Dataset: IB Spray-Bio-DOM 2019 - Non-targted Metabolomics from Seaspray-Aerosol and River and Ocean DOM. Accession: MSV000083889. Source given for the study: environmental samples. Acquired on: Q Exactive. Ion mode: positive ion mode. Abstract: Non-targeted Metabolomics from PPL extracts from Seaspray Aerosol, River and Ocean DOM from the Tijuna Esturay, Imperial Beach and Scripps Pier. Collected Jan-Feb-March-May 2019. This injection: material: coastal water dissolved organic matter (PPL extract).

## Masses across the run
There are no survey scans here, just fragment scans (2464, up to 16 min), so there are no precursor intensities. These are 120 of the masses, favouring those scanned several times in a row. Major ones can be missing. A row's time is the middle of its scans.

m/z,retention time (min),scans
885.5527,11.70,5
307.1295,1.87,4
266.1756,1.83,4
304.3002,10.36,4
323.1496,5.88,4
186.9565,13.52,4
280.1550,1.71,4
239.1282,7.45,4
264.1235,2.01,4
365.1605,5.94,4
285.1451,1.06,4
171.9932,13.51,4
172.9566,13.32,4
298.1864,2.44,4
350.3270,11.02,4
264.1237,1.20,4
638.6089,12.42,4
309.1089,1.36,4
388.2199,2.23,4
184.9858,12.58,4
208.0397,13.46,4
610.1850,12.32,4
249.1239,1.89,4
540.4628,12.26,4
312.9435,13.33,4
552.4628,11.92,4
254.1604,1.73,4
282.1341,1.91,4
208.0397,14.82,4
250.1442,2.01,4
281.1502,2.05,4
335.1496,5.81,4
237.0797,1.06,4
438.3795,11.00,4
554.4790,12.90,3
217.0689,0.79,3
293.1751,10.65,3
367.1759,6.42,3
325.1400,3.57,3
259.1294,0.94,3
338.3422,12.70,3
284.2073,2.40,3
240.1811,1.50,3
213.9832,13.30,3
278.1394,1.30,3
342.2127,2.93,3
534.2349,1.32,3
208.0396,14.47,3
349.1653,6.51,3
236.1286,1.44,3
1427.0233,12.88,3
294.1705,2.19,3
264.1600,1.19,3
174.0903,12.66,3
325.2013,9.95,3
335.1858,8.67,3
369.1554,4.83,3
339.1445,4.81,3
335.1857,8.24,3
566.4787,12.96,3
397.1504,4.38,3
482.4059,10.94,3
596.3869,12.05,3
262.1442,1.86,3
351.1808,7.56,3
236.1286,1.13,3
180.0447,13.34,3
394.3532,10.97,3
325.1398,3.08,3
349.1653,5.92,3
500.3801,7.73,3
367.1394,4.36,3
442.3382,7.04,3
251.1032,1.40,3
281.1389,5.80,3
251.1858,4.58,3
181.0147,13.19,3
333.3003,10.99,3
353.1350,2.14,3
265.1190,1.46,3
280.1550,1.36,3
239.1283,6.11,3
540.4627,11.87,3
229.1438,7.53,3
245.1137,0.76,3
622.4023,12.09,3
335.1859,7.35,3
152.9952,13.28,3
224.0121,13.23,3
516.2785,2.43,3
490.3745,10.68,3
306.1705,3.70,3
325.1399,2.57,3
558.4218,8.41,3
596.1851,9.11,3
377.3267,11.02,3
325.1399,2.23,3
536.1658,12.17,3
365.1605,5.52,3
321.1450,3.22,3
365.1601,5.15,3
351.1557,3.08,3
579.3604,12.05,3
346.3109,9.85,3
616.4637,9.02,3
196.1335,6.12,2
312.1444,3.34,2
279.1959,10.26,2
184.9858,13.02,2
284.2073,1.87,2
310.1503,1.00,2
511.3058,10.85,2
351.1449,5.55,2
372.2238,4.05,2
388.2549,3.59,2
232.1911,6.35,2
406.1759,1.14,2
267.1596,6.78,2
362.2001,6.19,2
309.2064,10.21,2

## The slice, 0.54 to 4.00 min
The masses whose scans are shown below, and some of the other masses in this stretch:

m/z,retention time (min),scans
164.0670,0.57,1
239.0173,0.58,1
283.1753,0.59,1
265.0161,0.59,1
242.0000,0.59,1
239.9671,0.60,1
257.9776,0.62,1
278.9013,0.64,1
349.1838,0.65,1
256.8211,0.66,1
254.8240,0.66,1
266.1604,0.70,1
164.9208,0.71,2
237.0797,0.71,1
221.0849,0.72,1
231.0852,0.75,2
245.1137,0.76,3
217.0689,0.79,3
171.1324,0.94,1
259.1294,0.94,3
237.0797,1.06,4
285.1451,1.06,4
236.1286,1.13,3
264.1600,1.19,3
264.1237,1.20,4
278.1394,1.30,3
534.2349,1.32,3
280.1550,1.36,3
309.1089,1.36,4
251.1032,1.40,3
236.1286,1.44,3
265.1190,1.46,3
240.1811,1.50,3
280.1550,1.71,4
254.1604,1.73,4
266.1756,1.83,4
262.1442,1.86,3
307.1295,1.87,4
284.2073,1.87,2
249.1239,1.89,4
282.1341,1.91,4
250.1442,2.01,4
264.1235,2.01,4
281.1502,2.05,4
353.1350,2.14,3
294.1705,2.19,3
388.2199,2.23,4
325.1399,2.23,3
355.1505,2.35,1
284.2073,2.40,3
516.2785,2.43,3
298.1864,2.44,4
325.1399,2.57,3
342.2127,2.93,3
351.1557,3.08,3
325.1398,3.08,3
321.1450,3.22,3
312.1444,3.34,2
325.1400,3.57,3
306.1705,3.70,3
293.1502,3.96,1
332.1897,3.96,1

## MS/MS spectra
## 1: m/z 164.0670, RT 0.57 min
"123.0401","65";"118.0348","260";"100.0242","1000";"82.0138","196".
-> Probably not a sample metabolite as such: magnesium adduct ion, MgC6H10N3O+. Estimated probability 0.56.

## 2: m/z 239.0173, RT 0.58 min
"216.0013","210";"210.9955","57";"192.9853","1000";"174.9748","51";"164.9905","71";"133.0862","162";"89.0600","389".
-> Probably not a sample metabolite as such: calcium adduct ion, CaC8H11N2O2S+. Estimated probability 0.56.

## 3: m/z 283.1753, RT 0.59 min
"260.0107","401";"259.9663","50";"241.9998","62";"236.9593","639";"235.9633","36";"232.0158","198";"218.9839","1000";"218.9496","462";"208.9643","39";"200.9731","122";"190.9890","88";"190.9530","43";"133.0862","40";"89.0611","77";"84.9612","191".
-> Ion formula C12H27O7+; adduct and structure open. This scan alone may not settle the call. Much of the strong signal is not assigned to this ion.

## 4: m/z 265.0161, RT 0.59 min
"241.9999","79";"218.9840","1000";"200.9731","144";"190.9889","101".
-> Reads as metal adduct ion. Estimated probability 0.66.

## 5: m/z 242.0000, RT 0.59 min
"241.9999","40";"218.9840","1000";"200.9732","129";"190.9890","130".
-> Reads as inorganic or metal-containing ion. Estimated probability 0.80.

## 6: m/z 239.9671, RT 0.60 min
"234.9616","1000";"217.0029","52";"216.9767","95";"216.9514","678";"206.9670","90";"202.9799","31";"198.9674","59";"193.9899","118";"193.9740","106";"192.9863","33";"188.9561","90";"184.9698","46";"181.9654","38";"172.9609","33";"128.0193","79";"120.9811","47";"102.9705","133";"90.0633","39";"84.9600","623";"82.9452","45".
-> Reads as inorganic or metal-containing ion. Estimated probability 0.80.

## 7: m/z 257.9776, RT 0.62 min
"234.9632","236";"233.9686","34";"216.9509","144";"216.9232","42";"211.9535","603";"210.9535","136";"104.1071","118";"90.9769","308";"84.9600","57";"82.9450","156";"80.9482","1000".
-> Reads as inorganic or metal-containing ion. Estimated probability 0.80.

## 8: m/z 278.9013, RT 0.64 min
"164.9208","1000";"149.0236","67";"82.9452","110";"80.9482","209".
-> Reads as inorganic or metal-containing ion. Estimated probability 0.80.

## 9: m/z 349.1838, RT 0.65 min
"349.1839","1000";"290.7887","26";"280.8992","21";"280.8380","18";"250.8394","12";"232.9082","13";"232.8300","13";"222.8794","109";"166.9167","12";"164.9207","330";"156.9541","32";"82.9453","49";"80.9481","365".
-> Ion formula C14H30NaO8+; adduct and structure open. This ion alone may not settle the call.

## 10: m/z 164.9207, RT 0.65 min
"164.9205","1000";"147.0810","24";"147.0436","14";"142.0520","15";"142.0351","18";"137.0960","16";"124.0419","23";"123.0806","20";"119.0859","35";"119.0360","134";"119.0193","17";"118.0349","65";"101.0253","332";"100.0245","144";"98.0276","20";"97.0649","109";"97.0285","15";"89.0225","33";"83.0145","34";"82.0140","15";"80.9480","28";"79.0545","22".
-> Unknown.

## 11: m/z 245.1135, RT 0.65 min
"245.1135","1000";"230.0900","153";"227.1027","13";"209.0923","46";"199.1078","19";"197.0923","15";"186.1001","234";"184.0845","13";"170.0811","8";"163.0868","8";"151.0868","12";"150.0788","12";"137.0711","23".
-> Likely Palythine, COC1=C(NCC(=O)O)CC(O)(CO)CC1=N (C10H16N2O5, [M+H]+). Estimated probability 0.79. Class: Carboxylic acids and derivatives.
Fragment ions: m/z 245.1135 C10H17N2O5+ precursor; m/z 230.0900 C9H14N2O5+•; m/z 227.1027 C10H15N2O4+ (H2O lost); m/z 209.0923 C10H13N2O3+ (2 H2O lost); m/z 199.1078 C9H15N2O3+ (CH2O2 lost); m/z 197.0923 C9H13N2O3+ (CH4O2 lost); m/z 151.0868 C8H11N2O+ (C2H6O4 lost); m/z 137.0711 C7H9N2O+
Structure candidates for C10H16N2O5 [M+H]+, most likely first: Palythine, COC1=C(NCC(=O)O)CC(O)(CO)CC1=N 79%; other 21%

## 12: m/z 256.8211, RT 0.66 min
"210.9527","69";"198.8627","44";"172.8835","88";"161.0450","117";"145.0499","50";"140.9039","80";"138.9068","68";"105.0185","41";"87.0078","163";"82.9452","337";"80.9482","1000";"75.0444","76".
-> Reads as inorganic or metal-containing ion. Estimated probability 0.80.

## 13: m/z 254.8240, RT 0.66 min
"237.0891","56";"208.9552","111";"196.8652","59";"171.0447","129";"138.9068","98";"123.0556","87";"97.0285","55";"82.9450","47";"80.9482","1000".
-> Reads as inorganic or metal-containing ion. Estimated probability 0.80.

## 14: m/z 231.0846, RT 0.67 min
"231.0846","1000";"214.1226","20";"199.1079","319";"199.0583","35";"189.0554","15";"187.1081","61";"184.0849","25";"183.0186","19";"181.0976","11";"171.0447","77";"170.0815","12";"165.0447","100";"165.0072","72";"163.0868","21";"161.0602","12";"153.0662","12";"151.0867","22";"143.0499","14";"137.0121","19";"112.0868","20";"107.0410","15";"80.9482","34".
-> Mass differences fit CH4O to 199.0583. Small ions: 151.0867 C8H11N2O+, 112.0868 C5H10N3+.

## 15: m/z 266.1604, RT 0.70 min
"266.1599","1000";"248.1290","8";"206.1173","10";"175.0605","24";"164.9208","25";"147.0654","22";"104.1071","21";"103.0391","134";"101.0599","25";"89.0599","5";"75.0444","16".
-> Mass differences fit C6H10O5 to 104.1071. Small ions: 147.0654 C6H11O4+, 104.1071 C5H14NO+, 103.0391 C4H7O3+, 101.0599 C5H9O2+, 75.0444 C3H7O2+. Formula candidates: C11H24NO6+ 0.48.

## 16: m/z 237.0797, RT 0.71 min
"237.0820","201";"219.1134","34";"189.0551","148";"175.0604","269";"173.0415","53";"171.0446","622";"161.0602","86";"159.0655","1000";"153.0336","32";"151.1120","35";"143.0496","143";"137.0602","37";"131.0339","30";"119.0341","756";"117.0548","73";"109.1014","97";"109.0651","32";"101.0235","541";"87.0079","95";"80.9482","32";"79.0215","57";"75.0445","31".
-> Small ions: 159.0655 C7H11O4+, 119.0341 C4H7O4+, 117.0548 C5H9O3+, 109.1014 C8H13+, 101.0235 C4H5O3+, 87.0079 C3H3O3+.

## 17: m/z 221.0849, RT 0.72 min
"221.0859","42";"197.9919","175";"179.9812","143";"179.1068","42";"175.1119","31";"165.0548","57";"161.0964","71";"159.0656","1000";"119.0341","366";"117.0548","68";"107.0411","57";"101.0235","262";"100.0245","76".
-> Ion C9H17O4S+, likely [M]+ of C9H17O4S; structure open. This scan alone may not settle the call. Estimated probability 0.74.
Fragment ions: m/z 221.0859 C9H17O4S+ precursor; m/z 159.0656 C7H11O4+ (C2H6S lost); m/z 119.0341 C4H7O4+; m/z 117.0548 C5H9O3+; m/z 101.0235 C4H5O3+

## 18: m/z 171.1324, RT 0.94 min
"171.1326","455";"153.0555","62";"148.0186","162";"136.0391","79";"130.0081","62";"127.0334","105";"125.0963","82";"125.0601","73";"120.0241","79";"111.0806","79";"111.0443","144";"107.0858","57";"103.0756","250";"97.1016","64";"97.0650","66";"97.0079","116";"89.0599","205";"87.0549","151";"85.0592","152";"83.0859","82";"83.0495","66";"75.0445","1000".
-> Unknown.

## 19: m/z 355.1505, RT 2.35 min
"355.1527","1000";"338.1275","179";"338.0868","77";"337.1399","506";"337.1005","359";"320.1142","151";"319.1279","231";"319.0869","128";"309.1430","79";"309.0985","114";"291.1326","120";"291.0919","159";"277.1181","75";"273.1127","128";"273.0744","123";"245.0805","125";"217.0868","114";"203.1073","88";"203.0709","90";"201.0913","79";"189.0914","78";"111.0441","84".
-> Tentative composition C16H23N2O7+. This ion alone may not settle the call. Estimated probability 0.81.
Fragment ions: m/z 355.1527 C16H23N2O7+ precursor; m/z 337.1399 C16H21N2O6+ (H2O lost); m/z 320.1142 C16H18NO6+ (H2O + NH3 lost); m/z 277.1181 C14H17N2O4+ (C2H6O3 lost); m/z 245.0805 C14H13O4+; m/z 217.0868 C13H13O3+; m/z 203.1073 C13H15O2+; m/z 203.0709 C12H11O3+; m/z 201.0913 C13H13O2+; m/z 189.0914 C12H13O2+; m/z 111.0441 C6H7O2+

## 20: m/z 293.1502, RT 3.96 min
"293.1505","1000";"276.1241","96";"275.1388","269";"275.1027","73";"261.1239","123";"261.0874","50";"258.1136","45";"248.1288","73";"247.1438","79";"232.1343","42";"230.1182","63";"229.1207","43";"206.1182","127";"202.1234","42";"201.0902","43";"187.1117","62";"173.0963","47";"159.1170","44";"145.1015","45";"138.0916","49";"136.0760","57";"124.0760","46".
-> Ion C15H21N2O4+, likely [M+H]+ of C15H20N2O4; structure open. Estimated probability 0.81.
Fragment ions: m/z 293.1505 C15H21N2O4+ precursor; m/z 276.1241 C15H18NO4+ (NH3 lost); m/z 275.1388 C15H19N2O3+ (H2O lost); m/z 261.1239 C14H17N2O3+ (CH4O lost); m/z 258.1136 C15H16NO3+ (H2O + NH3 lost); m/z 248.1288 C14H18NO3+ (CH3NO lost); m/z 247.1438 C14H19N2O2+ (CH2O2 lost); m/z 232.1343 C14H18NO2+ (CH3NO2 lost); m/z 230.1182 C14H16NO2+ (CH5NO2 lost); m/z 206.1182 C12H16NO2+ (C3H5NO2 lost); m/z 202.1234 C13H16NO+ (C2H5NO3 lost); m/z 187.1117 C13H15O+; m/z 173.0963 C12H13O+; m/z 159.1170 C12H15+; m/z 145.1015 C11H13+; m/z 138.0916 C8H12NO+; m/z 136.0760 C8H10NO+; m/z 124.0760 C7H10NO+

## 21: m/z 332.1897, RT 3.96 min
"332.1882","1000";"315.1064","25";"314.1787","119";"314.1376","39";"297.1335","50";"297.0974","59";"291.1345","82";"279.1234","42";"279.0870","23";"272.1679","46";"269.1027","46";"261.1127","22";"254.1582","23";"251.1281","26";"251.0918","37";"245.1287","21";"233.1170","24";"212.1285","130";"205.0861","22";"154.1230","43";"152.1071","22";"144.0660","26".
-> Mass differences fit H2O to 314.1787, C2H4O2 to 272.1679. Small ions: 154.1230 C9H16NO+, 152.1071 C9H14NO+, 144.0660 C6H10NO3+.

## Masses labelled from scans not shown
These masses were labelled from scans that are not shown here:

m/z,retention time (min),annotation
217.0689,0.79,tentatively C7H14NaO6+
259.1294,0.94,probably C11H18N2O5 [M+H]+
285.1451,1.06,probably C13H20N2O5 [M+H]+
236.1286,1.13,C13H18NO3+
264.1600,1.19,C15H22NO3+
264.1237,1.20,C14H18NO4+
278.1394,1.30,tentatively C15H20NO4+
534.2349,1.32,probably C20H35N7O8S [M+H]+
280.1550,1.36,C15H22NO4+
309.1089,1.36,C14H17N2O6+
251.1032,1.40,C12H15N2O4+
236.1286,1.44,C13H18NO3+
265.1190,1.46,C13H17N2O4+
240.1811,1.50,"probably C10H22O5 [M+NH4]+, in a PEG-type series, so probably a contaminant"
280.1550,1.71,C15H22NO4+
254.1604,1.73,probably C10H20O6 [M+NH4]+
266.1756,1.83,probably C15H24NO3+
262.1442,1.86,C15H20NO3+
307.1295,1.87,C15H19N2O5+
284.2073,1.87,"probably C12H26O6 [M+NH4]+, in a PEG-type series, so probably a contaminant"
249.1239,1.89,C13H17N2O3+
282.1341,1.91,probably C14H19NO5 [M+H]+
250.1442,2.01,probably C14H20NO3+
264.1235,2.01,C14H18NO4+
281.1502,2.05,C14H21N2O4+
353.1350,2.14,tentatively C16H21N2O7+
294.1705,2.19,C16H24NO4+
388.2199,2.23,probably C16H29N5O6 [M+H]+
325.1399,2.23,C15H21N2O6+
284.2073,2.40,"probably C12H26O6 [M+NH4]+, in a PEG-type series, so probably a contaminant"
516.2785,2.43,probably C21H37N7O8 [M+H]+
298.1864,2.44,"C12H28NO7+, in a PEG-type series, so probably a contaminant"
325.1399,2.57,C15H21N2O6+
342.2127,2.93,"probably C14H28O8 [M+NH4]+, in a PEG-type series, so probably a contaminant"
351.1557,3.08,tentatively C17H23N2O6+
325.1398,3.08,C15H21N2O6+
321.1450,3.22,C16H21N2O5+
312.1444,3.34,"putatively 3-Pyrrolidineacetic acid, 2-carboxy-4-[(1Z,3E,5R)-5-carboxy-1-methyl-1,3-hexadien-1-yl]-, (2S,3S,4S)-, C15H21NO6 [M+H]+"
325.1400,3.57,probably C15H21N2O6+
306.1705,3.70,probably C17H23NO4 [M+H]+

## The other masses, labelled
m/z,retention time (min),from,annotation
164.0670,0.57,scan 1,probably a magnesium adduct ion
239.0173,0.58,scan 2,probably a calcium adduct ion
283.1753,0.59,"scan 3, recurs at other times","probably C12H27O7+ (the spectrum may be mixed) (perhaps background, or a peak's tail)"
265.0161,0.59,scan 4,probably a metal adduct ion
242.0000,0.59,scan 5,probably an inorganic or metal-containing ion
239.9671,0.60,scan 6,probably an inorganic or metal-containing ion
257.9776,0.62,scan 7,probably an inorganic or metal-containing ion
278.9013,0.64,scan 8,probably an inorganic or metal-containing ion
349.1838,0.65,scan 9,probably C14H30NaO8+
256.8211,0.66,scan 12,probably an inorganic or metal-containing ion
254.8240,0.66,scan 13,probably an inorganic or metal-containing ion
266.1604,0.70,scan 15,unknown
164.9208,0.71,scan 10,unknown
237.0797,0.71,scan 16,unknown
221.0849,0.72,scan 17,probably C9H17O4S [M]+
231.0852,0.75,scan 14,unknown
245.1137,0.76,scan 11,"likely Palythine, C10H16N2O5 [M+H]+"
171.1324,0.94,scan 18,unknown
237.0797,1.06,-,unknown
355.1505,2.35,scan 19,tentatively C16H23N2O7+
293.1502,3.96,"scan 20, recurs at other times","probably C15H20N2O4 [M+H]+ (perhaps background, or a peak's tail)"
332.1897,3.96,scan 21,unknown